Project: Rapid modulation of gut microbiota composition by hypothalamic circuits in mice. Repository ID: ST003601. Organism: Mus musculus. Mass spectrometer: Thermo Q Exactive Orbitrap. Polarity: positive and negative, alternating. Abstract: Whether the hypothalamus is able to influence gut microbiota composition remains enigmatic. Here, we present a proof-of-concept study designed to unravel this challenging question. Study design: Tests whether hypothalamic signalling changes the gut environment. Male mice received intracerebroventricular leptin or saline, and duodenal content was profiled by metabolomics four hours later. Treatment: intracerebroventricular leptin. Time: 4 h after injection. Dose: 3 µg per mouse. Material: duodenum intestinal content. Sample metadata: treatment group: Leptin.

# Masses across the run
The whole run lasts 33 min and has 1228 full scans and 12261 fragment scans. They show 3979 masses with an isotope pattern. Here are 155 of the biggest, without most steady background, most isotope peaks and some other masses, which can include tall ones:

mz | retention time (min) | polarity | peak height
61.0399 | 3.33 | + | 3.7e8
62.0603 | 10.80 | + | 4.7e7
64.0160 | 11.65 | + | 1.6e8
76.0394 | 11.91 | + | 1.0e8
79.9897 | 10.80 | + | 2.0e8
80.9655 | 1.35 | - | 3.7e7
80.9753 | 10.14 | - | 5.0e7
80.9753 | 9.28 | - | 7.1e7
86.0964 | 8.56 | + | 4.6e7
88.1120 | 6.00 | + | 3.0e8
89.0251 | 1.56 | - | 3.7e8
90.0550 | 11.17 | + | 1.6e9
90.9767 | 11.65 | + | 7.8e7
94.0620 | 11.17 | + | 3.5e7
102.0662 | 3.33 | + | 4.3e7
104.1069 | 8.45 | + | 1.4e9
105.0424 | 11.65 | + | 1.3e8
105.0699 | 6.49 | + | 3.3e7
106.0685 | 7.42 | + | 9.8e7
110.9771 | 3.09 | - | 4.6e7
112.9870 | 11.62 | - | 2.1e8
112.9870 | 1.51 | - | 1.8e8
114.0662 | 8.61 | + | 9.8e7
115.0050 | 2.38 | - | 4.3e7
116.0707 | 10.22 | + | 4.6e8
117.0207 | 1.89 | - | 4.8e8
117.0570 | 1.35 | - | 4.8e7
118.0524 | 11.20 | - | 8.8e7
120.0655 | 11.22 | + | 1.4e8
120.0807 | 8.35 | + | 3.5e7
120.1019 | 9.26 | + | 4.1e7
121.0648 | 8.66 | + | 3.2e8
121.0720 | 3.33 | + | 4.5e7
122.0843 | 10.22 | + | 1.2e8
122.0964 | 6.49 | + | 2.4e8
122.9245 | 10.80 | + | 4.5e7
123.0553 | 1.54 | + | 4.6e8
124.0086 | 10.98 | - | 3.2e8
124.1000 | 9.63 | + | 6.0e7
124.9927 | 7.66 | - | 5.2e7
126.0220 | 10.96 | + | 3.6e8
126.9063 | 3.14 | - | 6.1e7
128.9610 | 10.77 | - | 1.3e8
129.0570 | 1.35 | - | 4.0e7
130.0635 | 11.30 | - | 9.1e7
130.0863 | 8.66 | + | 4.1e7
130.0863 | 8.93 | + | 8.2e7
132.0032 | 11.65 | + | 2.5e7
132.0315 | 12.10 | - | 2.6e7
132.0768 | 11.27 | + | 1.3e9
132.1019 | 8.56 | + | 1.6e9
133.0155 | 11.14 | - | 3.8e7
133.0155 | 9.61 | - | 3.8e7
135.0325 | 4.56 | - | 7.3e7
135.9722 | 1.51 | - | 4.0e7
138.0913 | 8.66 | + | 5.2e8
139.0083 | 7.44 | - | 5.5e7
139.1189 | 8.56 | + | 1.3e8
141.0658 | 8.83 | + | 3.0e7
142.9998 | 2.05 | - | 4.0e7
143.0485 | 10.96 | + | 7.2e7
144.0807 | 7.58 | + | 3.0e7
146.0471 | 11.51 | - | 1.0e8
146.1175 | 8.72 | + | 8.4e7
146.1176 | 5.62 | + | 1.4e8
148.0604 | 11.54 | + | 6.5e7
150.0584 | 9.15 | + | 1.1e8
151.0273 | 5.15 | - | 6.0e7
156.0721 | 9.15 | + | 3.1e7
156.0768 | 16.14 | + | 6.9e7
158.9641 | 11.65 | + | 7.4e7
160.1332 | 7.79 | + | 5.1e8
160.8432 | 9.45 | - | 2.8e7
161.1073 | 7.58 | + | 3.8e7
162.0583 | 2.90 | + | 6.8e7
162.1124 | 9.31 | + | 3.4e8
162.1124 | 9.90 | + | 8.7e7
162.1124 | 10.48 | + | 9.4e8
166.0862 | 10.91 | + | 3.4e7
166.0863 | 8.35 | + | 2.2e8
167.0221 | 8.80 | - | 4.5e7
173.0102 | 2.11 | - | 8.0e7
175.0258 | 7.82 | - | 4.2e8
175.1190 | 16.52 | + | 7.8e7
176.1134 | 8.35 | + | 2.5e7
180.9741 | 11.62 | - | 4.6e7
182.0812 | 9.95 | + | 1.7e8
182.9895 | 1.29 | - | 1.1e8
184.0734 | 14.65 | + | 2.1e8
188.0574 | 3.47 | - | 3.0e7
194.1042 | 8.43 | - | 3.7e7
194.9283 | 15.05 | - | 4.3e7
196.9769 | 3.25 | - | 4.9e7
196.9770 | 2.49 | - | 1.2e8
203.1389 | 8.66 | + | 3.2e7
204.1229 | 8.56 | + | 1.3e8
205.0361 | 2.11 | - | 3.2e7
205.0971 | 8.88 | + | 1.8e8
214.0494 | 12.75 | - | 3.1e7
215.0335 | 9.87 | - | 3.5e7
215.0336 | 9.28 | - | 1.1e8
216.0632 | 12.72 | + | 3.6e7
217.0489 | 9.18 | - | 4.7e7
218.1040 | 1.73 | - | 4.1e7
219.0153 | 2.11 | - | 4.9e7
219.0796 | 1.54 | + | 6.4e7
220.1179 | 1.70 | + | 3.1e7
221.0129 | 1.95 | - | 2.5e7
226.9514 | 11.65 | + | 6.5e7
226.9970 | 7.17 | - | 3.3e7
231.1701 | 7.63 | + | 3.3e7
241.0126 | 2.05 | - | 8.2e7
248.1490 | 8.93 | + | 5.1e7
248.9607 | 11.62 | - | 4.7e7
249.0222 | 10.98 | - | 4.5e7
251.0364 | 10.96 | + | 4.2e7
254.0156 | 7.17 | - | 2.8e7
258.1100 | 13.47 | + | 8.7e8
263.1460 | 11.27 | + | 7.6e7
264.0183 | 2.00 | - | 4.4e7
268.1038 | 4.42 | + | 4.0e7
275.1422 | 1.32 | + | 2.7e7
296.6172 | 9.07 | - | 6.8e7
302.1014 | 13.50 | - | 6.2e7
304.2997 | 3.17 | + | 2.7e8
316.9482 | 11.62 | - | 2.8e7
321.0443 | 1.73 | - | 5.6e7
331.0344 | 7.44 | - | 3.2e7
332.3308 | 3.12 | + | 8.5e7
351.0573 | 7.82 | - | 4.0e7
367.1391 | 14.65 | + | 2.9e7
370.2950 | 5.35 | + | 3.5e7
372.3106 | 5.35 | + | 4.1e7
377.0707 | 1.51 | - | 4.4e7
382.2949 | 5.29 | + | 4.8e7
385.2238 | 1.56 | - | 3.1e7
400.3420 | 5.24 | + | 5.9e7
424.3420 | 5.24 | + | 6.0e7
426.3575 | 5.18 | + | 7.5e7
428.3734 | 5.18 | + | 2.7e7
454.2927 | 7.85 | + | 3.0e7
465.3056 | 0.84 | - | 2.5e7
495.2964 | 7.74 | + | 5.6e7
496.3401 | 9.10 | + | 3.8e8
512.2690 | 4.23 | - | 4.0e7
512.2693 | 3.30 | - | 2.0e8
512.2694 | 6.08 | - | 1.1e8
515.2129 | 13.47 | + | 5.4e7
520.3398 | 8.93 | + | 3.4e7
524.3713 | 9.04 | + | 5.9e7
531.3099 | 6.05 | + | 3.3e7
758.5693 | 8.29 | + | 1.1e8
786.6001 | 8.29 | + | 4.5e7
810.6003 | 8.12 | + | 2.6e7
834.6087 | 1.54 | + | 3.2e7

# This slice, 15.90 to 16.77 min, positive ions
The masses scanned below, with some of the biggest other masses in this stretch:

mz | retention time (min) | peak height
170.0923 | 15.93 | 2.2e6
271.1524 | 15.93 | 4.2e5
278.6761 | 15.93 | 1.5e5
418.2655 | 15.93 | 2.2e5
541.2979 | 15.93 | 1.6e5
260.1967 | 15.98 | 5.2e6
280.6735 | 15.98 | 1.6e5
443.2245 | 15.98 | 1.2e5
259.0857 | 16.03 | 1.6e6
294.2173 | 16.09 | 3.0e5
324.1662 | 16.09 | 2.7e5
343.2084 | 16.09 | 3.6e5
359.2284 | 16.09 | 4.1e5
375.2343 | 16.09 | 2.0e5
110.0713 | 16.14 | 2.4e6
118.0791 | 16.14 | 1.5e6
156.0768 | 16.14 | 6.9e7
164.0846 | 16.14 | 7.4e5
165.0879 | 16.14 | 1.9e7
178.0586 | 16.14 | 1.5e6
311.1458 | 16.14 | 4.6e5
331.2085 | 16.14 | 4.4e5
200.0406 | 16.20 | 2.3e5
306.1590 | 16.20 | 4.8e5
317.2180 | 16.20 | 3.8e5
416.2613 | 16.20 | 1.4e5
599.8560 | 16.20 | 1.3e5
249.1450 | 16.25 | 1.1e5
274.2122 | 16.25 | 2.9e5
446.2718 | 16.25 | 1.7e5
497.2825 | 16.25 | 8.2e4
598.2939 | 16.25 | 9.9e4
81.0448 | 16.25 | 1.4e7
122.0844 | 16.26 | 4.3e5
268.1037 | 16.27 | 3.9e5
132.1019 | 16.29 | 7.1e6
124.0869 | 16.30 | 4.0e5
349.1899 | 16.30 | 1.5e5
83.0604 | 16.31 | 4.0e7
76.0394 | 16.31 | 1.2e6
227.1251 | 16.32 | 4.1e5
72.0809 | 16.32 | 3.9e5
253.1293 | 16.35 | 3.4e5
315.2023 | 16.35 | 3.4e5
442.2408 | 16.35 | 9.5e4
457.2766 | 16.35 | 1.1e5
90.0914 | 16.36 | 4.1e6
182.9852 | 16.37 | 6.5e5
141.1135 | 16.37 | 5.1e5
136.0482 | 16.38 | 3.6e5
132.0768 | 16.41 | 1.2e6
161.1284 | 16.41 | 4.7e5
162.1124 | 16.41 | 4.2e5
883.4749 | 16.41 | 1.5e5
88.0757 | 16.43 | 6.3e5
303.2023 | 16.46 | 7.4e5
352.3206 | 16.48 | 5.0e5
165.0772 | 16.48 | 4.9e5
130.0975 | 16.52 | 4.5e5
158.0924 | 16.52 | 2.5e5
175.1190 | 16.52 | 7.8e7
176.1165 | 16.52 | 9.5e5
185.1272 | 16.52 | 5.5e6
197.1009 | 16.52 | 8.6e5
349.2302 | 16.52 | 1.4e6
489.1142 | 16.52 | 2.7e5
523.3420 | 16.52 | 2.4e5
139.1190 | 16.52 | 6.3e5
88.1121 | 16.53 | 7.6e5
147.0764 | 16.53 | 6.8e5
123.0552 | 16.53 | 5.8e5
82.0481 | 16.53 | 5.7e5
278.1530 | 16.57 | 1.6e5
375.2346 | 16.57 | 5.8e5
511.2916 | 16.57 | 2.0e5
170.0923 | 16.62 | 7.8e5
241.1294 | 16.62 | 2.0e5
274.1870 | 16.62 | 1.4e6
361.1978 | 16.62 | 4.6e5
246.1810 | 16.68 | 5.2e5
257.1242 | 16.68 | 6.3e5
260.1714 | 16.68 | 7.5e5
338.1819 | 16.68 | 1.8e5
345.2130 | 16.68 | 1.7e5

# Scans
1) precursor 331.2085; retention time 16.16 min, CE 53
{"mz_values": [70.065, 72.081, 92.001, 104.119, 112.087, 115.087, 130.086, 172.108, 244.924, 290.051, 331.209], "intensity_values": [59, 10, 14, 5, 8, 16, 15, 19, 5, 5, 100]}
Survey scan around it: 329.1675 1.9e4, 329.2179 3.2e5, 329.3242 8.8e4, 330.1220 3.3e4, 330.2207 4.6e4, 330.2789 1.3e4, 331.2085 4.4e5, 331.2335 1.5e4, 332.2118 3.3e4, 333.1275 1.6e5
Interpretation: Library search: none. Candidate ion formulas, none certain: C13H27N6O4+, score 0.78. Assuming C13H27N6O4+: peaks explained: 172.108 C7H14N3O2+, 130.086 C6H12NO2+, 115.087 C5H11N2O+, 112.087 C5H10N3+, 72.081 C4H10N+, 70.065 C4H8N+.

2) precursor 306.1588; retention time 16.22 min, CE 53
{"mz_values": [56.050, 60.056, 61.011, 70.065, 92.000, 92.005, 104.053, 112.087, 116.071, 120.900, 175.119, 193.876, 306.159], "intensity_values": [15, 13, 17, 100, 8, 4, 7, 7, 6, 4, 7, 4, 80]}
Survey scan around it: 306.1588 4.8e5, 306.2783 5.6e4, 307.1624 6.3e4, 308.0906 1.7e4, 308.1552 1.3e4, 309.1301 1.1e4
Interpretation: [M+H]+ of C11H23N5O3S; a weak lead is methionylarginine, CSCCC(N)C(=O)NC(CCCNC(=N)N)C(=O)O or something close to it. Class: Carboxylic acids and derivatives.
Annotated peaks: m/z 306.159 precursor; m/z 175.119 C6H15N4O2+; m/z 116.071 C5H10NO2+; m/z 112.087 C5H10N3+; m/z 104.053 C4H10NS+; m/z 70.065 C4H8N+; m/z 61.011 C2H5S+; m/z 56.050 C3H6N+
Chance of each structure for C11H23N5O3S [M+H]+: methionylarginine, CSCCC(N)C(=O)NC(CCCNC(=N)N)C(=O)O (20%); Arginylmethionine, CSCCC(NC(=O)C(N)CCCNC(=N)N)C(=O)O (10%); not listed (70%)

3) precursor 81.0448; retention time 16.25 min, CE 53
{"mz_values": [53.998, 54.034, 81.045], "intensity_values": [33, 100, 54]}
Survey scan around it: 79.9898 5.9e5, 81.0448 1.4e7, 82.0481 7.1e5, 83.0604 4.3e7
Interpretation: Ion formula C4H5N2+; adduct and structure open. May be an in-source fragment.
Annotated peaks: m/z 81.045 precursor; m/z 54.034 C3H4N+ loss of HCN

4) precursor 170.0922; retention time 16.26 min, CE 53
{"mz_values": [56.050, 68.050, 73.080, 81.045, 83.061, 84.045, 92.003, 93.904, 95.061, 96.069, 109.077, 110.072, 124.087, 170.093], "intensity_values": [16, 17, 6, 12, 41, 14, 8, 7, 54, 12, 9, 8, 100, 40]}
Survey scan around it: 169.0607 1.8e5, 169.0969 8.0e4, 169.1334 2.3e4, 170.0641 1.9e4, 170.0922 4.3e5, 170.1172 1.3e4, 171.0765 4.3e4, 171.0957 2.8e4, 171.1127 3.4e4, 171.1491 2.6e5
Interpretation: [M+H]+ of C7H11N3O2, probably 1-Methyl-L-histidine, Cn1cnc(CC(N)C(=O)O)c1. Class: Carboxylic acids and derivatives.
Annotated peaks: m/z 170.093 precursor; m/z 124.087 C6H10N3+ loss of CH2O2; m/z 110.072 C5H8N3+ histidine immonium; m/z 109.077 C6H9N2+ loss of CH3NO2; m/z 95.061 C5H7N2+ (piece *Cc1cn(C)cn1); m/z 84.045 C4H6NO+ loss of C3H6N2O; m/z 83.061 C4H7N2+ (piece *c1cn(C)cn1); m/z 81.045 C4H5N2+ (piece *c1cn(C)cn1); m/z 68.050 C4H6N+; m/z 56.050 C3H6N+
Chance of each structure for C7H11N3O2 [M+H]+: 1-Methyl-L-histidine, Cn1cnc(CC(N)C(=O)O)c1 (85%); not listed (15%)

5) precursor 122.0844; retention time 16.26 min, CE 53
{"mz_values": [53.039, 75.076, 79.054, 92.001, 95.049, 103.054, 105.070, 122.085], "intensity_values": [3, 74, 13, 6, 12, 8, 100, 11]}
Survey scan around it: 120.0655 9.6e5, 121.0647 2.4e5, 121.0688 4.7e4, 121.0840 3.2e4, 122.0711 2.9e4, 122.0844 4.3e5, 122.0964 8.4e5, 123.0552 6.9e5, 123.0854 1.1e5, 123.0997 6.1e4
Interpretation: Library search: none. Formula: undetermined. By mass alone: 79.054 C6H7+. The spectrum may be mixed.

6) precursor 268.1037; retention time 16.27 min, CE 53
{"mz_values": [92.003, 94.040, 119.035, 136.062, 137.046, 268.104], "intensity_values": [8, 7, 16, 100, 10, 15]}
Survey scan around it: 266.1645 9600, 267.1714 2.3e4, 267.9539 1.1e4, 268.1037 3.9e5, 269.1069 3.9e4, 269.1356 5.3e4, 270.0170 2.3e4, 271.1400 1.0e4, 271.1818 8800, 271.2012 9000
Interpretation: [M+H]+ of C10H13N5O4, probably Adenosine, Nc1ncnc2c1ncn2C1OC(CO)C(O)C1O. Class: Purine nucleosides.
Annotated peaks: m/z 268.104 precursor; m/z 137.046 C5H5N4O+; m/z 136.062 C5H6N5+ protonated adenine; m/z 119.035 C5H3N4+; m/z 94.040 C4H4N3+
Chance of each structure for C10H13N5O4 [M+H]+: Adenosine, Nc1ncnc2c1ncn2C1OC(CO)C(O)C1O (84%); not listed (16%)

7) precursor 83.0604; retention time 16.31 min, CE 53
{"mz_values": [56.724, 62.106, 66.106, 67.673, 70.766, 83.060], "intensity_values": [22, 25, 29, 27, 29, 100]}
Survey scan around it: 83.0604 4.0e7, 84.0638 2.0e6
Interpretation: Ion formula C4H7N2+; adduct and structure open. This scan alone may not settle the call. Much of the strong signal is not assigned to this ion.

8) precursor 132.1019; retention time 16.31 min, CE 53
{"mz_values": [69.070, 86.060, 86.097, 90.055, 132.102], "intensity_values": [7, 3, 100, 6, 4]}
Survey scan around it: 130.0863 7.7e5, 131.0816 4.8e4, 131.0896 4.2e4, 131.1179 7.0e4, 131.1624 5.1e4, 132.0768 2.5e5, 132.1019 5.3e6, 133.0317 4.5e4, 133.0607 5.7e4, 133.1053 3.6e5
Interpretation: [M+H]+ of C6H13NO2; a weak lead is Leucine, CC(C)CC(N)C(=O)O or something close to it. Class: Carboxylic acids and derivatives.
Annotated peaks: m/z 132.102 precursor; m/z 90.055 C3H8NO2+ loss of C3H6; m/z 86.097 C5H12N+ loss of CH2O2; m/z 69.070 C5H9+ loss of CH5NO2

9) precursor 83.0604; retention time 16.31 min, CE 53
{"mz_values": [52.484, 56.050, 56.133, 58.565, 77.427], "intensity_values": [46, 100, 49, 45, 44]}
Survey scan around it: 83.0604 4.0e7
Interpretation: Ion formula C4H7N2+; adduct and structure open. This scan alone may not settle the call. Much of the strong signal is not assigned to this ion.

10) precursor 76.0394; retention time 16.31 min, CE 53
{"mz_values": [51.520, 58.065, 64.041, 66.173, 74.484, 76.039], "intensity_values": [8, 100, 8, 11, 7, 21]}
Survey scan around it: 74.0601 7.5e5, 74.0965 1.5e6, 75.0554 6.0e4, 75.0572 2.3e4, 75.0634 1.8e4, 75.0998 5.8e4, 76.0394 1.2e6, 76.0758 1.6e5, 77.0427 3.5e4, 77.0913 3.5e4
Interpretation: Ion formula C2H6NO2+; adduct and structure open. This scan alone may not settle the call. Much of the strong signal is not assigned to this ion.

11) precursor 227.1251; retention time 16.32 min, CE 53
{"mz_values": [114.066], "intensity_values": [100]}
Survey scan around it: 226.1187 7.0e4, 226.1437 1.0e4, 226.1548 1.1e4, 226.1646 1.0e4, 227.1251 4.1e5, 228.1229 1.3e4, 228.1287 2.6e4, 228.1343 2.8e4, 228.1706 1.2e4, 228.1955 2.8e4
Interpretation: Ion formula C8H15N6O2+; adduct and structure open. This scan alone may not settle the call.
Annotated peaks: m/z 114.066 C4H8N3O+

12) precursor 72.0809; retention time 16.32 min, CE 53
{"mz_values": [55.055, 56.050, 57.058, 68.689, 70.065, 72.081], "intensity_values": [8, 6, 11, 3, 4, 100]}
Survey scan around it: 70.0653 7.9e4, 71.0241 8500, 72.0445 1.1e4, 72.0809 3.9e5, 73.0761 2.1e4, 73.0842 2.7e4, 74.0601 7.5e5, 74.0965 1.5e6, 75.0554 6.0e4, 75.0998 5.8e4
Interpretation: Ion formula C4H10N+; adduct and structure open.
Annotated peaks: m/z 72.081 precursor; m/z 56.050 C3H6N+ loss of CH4; m/z 55.055 C4H7+ loss of NH3

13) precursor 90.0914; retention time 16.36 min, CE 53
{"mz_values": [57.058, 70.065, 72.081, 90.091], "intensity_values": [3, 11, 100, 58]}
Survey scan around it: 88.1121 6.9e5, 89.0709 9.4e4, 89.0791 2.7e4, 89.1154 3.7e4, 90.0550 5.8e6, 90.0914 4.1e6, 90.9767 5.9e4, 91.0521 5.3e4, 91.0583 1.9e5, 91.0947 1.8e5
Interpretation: [M+H]+ of C4H11NO, probably Dimethylethanolamine, CN(C)CCO. Class: Organonitrogen compounds. The spectrum may be mixed.
Annotated peaks: m/z 90.091 precursor; m/z 72.081 C4H10N+ loss of H2O
Chance of each structure for C4H11NO [M+H]+: Dimethylethanolamine, CN(C)CCO (77%); not listed (23%)

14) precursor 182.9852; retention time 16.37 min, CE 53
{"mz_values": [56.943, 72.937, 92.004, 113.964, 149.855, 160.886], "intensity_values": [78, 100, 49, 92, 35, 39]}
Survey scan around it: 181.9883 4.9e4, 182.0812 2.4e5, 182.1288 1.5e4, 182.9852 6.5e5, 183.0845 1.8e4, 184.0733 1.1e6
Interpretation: Likely inorganic or metal-containing ion.

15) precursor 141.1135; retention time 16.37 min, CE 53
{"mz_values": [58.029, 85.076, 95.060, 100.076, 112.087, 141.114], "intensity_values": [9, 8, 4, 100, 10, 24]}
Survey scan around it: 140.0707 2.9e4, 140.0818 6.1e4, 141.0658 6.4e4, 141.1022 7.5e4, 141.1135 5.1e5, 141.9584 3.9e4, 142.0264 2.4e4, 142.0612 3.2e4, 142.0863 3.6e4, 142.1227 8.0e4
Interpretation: Ion formula C6H13N4+; adduct and structure open.

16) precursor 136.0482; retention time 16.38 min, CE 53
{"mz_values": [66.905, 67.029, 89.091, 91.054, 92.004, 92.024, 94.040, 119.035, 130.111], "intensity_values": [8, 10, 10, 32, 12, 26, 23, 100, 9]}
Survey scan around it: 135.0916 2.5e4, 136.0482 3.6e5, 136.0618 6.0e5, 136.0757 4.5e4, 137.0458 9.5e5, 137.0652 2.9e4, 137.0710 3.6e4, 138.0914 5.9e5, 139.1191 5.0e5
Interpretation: Ion formula C4H7N3NaO+; adduct and structure open. Another ion of the same compound would help confirm this. The spectrum may be mixed.

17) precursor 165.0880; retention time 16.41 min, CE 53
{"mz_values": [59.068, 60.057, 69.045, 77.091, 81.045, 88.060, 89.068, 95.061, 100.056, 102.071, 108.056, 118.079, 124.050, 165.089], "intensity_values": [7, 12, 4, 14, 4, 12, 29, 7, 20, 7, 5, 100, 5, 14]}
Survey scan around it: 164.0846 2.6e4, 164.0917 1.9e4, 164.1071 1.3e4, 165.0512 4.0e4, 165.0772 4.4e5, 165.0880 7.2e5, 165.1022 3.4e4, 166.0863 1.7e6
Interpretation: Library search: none. Formula: undetermined. By mass alone: 108.056 C5H6N3+, 95.061 C5H7N2+.

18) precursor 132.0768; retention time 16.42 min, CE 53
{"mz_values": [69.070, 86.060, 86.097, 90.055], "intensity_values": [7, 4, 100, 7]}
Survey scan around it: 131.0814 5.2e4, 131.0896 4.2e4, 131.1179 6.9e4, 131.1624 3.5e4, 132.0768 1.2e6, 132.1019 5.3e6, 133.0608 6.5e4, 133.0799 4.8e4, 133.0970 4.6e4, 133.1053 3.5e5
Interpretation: Ion formula C4H10N3O2+; adduct and structure open. Much of the strong signal is not assigned to this ion. The spectrum may be mixed.

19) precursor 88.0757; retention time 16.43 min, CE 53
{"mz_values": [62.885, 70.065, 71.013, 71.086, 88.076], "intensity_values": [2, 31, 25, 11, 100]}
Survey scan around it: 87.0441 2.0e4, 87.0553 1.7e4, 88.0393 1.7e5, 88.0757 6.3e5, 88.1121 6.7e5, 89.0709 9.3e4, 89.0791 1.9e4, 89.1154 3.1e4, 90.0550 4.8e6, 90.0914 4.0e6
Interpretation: Likely formula C4H9NO ([M+H]+, ion C4H10NO+). The spectrum may be mixed.

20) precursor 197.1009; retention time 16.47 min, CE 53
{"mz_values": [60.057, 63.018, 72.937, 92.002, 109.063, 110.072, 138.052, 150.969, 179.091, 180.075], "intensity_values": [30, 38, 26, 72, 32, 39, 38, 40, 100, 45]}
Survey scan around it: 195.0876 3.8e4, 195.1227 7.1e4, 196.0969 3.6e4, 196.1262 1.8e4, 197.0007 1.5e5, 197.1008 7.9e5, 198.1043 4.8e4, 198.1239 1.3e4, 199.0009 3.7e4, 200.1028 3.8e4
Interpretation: Likely formula C6H14N4O2 ([M+Na]+, ion C6H14N4NaO2+).
Annotated peaks: m/z 180.075 C6H11N3NaO2+ loss of NH3; m/z 179.091 C6H12N4NaO+ loss of H2O; m/z 138.052 C5H9NNaO2+ loss of CH5N3; m/z 110.072 C5H8N3+
Chance of each structure for C6H14N4O2 [M+Na]+: Arginine, NC(N)=NCCCC(N)C(=O)O (33%); not listed (67%)

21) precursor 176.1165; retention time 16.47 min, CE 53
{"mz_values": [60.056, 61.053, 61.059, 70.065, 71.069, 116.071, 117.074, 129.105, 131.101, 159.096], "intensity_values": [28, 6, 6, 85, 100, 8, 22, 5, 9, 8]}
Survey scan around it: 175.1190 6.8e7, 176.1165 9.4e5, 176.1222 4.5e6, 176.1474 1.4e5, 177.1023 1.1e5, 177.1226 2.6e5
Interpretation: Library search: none. Formula: undetermined. By mass alone: 116.071 C5H10NO2+, 70.065 C4H8N+. The spectrum may be mixed.

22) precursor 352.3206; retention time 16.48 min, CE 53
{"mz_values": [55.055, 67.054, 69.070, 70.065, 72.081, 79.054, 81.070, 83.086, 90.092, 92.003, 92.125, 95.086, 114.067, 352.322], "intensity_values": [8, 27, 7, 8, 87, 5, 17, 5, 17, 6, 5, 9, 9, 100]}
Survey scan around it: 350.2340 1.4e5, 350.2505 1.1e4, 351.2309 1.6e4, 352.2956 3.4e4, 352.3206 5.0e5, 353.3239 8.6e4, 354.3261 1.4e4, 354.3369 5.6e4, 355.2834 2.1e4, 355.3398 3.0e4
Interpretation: [M+H]+ of C22H41NO2; a weak lead is 2-(dimethylamino)ethyl (9Z,12Z)-octadeca-9,12-dienoate, CCCCCC=CCC=CCCCCCCCC(=O)OCCN(C)C or something close to it. Class: Fatty Acyls.
Annotated peaks: m/z 352.322 precursor; m/z 95.086 C7H11+; m/z 90.092 C4H12NO+; m/z 83.086 C6H11+; m/z 81.070 C6H9+; m/z 79.054 C6H7+; m/z 72.081 C4H10N+; m/z 70.065 C4H8N+; m/z 69.070 C5H9+; m/z 67.054 C5H7+; m/z 55.055 C4H7+

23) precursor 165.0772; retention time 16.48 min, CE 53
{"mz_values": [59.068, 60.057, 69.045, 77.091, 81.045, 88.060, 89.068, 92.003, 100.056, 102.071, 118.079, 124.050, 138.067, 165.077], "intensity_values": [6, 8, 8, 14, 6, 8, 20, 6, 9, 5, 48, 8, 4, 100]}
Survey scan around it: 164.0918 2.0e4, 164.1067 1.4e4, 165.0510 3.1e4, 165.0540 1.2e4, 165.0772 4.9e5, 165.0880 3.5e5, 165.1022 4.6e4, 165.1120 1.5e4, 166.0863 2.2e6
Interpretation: Tentative composition C7H9N4O+. The call may need more than this one scan.

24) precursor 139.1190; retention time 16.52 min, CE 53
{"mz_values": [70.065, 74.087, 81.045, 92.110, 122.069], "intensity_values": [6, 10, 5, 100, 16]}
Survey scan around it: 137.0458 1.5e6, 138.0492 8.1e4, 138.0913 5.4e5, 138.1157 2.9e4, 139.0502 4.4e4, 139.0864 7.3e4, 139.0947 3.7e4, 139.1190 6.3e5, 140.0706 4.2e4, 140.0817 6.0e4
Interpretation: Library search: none. Formula: undetermined.

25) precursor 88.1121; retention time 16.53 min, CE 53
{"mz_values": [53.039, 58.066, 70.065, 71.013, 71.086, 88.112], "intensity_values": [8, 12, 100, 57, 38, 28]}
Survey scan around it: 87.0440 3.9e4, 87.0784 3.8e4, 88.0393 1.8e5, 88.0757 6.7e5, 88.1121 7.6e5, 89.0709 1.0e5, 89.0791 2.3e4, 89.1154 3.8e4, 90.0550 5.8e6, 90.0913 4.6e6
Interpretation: Likely formula C5H13N ([M+H]+, ion C5H14N+). The spectrum may be mixed.

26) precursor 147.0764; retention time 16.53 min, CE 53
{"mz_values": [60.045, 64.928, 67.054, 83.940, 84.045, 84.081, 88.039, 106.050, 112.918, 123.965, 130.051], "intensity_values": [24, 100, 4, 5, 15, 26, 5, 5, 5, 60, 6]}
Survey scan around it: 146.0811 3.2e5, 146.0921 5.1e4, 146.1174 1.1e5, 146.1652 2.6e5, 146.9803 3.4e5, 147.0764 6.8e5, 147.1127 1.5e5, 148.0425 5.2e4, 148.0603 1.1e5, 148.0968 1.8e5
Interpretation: Ion formula C5H11N2O3+; adduct and structure open. Much of the strong signal is not assigned to this ion.

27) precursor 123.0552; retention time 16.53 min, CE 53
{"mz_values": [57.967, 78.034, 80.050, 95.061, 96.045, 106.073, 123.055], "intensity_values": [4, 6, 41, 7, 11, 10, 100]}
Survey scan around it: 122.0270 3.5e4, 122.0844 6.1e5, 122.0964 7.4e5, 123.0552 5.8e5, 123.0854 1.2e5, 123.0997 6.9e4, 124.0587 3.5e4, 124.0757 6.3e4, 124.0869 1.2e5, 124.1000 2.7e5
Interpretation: Tentatively Nicotinamide, NC(=O)c1cccnc1 (C6H6N2O, [M+H]+). Class: Pyridines and derivatives.
Annotated peaks: m/z 123.055 precursor; m/z 96.045 C5H6NO+ loss of HCN; m/z 95.061 C5H7N2+ loss of CO; m/z 80.050 C5H6N+ loss of HNCO; m/z 78.034 C5H4N+ loss of CH3NO
Chance of each structure for C6H6N2O [M+H]+: Nicotinamide, NC(=O)c1cccnc1 (62%); not listed (38%)

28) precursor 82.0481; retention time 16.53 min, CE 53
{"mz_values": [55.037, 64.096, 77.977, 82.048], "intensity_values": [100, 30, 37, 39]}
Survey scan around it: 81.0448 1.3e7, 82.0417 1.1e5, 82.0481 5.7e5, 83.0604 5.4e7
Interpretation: Ion formula C4H5N2+; adduct and structure open. What was isolated is the M+1 isotope of that ion.

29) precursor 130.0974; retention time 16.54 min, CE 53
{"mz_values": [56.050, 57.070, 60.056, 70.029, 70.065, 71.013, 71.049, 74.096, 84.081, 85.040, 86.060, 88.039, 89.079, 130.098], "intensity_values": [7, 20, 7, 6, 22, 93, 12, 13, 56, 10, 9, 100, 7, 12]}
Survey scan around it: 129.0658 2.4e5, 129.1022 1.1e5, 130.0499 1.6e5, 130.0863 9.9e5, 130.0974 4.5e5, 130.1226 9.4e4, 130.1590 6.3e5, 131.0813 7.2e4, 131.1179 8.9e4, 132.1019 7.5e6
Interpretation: Tentative composition C5H12N3O+. The spectrum may be mixed.

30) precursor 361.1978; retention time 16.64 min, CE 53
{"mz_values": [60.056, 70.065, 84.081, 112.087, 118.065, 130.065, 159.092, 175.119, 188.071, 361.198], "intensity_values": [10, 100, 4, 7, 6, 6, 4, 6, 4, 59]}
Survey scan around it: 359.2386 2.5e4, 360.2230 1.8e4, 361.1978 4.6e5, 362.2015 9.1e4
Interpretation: Tentative composition C17H25N6O3+.
Annotated peaks: m/z 361.198 precursor; m/z 188.071 C11H10NO2+; m/z 175.119 C6H15N4O2+; m/z 159.092 C10H11N2+; m/z 130.065 C9H8N+; m/z 118.065 C8H8N+; m/z 112.087 C5H10N3+; m/z 84.081 C5H10N+; m/z 70.065 C4H8N+

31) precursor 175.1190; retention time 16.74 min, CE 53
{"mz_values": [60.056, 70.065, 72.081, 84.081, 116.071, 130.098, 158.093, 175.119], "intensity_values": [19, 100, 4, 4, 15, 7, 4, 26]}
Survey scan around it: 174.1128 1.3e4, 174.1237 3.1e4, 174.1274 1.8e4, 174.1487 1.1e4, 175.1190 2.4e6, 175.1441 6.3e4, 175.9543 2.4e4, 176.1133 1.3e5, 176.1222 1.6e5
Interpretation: This mass peaks at the same time as that of scan 20, and together they fit one molecule, C6H14N4O2, as [M+Na]+ there and [M+H]+ here. Arginine, C6H14N4O2, [M+H]+, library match (level 2). SMILES N=C(N)NCCCC(N)C(=O)O. (Organic acids and derivatives / Carboxylic acids and derivatives).
Annotated peaks: m/z 175.119 precursor; m/z 158.093 C6H12N3O2+ loss of NH3; m/z 130.098 C5H12N3O+ loss of CH3NO; m/z 116.071 C5H10NO2+ (piece *CCCC(N)C(=O)O); m/z 72.081 C4H10N+; m/z 70.065 C4H8N+

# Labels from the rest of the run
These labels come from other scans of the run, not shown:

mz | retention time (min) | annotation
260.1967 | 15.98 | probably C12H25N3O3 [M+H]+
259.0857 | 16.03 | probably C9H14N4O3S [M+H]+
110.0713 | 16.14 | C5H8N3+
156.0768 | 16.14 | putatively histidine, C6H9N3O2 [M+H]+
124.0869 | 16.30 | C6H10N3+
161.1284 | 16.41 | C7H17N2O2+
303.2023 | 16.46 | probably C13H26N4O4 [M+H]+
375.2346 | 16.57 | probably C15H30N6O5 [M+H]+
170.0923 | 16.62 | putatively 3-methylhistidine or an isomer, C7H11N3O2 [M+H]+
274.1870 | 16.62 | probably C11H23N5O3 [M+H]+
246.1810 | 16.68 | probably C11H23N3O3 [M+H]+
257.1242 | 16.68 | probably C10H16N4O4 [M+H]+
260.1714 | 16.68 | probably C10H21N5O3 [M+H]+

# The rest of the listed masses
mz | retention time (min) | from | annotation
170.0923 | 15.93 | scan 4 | likely 1-Methyl-L-histidine, C7H11N3O2 [M+H]+
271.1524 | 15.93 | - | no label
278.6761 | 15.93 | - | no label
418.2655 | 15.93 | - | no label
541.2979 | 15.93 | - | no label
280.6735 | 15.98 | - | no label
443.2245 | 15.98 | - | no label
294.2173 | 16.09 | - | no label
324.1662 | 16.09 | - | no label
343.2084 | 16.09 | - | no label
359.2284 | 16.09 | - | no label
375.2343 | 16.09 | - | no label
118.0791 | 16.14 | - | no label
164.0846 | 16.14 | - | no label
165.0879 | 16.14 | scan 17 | no label
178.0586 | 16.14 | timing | probably [M+Na]+ of the molecule that gives 156.0768 (putatively histidine)
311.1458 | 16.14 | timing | probably [2M+H]+ of the molecule that gives 156.0768 (putatively histidine)
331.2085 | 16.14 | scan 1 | no label
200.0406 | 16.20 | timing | probably [M+2Na-H]+ of the molecule that gives 156.0768 (putatively histidine)
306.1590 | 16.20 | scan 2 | tentatively methionylarginine or an isomer, C11H23N5O3S [M+H]+
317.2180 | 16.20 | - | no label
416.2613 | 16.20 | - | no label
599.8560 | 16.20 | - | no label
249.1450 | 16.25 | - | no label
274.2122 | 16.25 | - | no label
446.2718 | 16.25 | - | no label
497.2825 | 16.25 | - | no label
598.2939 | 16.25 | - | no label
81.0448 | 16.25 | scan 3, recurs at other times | C4H5N2+ (perhaps background, or a peak's tail)
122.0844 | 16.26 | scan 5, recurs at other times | no label (perhaps background, or a peak's tail)
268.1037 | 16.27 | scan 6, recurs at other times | likely Adenosine, C10H13N5O4 [M+H]+ (perhaps background, or a peak's tail)
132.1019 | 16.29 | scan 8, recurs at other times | tentatively Leucine or an isomer, C6H13NO2 [M+H]+ (perhaps background, or a peak's tail)
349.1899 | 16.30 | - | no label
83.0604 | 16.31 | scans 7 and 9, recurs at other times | probably C4H7N2+ (the spectrum may be mixed) (perhaps background, or a peak's tail)
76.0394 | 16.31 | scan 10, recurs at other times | probably C2H6NO2+ (the spectrum may be mixed) (perhaps background, or a peak's tail)
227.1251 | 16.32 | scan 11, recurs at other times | probably C8H15N6O2+ (perhaps background, or a peak's tail)
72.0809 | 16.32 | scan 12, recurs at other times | C4H10N+ (perhaps background, or a peak's tail)
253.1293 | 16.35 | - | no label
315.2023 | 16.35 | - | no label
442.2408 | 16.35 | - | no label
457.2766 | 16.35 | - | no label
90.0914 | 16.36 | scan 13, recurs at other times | likely Dimethylethanolamine, C4H11NO [M+H]+ (the spectrum may be mixed) (perhaps background, or a peak's tail)
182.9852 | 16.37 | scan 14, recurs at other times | probably an inorganic or metal-containing ion (perhaps background, or a peak's tail)
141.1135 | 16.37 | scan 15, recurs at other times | probably C6H13N4+ (perhaps background, or a peak's tail)
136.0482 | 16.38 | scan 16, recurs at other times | probably C4H7N3NaO+ (the spectrum may be mixed) (perhaps background, or a peak's tail)
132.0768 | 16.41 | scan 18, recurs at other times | probably C4H10N3O2+ (the spectrum may be mixed) (perhaps background, or a peak's tail)
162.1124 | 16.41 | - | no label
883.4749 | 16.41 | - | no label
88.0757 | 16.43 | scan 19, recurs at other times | probably C4H9NO [M+H]+ (the spectrum may be mixed) (perhaps background, or a peak's tail)
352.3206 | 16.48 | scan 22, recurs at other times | tentatively 2-(dimethylamino)ethyl (9Z,12Z)-octadeca-9,12-dienoate or an isomer, C22H41NO2 [M+H]+ (perhaps background, or a peak's tail)
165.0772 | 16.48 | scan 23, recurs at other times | tentatively C7H9N4O+ (perhaps background, or a peak's tail)
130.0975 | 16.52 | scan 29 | tentatively C5H12N3O+ (the spectrum may be mixed)
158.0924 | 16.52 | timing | probably [M+H-NH3]+ of the molecule that gives 175.1190 (putatively Arginine)
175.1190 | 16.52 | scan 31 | putatively Arginine, C6H14N4O2 [M+H]+
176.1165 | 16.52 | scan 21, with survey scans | probably an isotope peak of 175.1190
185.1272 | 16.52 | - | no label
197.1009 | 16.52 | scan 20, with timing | probably [M+Na]+ of the molecule that gives 175.1190 (putatively Arginine)
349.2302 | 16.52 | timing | probably [2M+H]+ of the molecule that gives 175.1190 (putatively Arginine)
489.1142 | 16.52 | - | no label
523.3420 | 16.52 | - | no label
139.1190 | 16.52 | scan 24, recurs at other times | no label (perhaps background, or a peak's tail)
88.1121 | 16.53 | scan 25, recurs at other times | probably C5H13N [M+H]+ (the spectrum may be mixed) (perhaps background, or a peak's tail)
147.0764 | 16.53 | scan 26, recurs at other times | probably C5H11N2O3+ (the spectrum may be mixed) (perhaps background, or a peak's tail)
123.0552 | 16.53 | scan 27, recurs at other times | tentatively Nicotinamide, C6H6N2O [M+H]+ (perhaps background, or a peak's tail)
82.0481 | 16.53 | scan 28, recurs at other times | perhaps an isotope peak of C4H5N2+ (perhaps background, or a peak's tail)
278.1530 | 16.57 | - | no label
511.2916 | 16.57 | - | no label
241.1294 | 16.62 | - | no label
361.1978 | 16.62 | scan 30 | tentatively C17H25N6O3+
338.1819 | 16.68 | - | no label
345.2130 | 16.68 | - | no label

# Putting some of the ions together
- At 16.14 min, 4 masses probably come from one molecule, putatively histidine (C6H9N3O2): 156.0768 [M+H]+, 178.0586 [M+Na]+, 200.0406 [M+2Na-H]+ and 311.1458 [2M+H]+.
- At 16.52 min, 4 masses probably come from one molecule, putatively Arginine (C6H14N4O2): 175.1190 [M+H]+, 197.1009 [M+Na]+, 349.2302 [2M+H]+ and 158.0924 [M+H-NH3]+.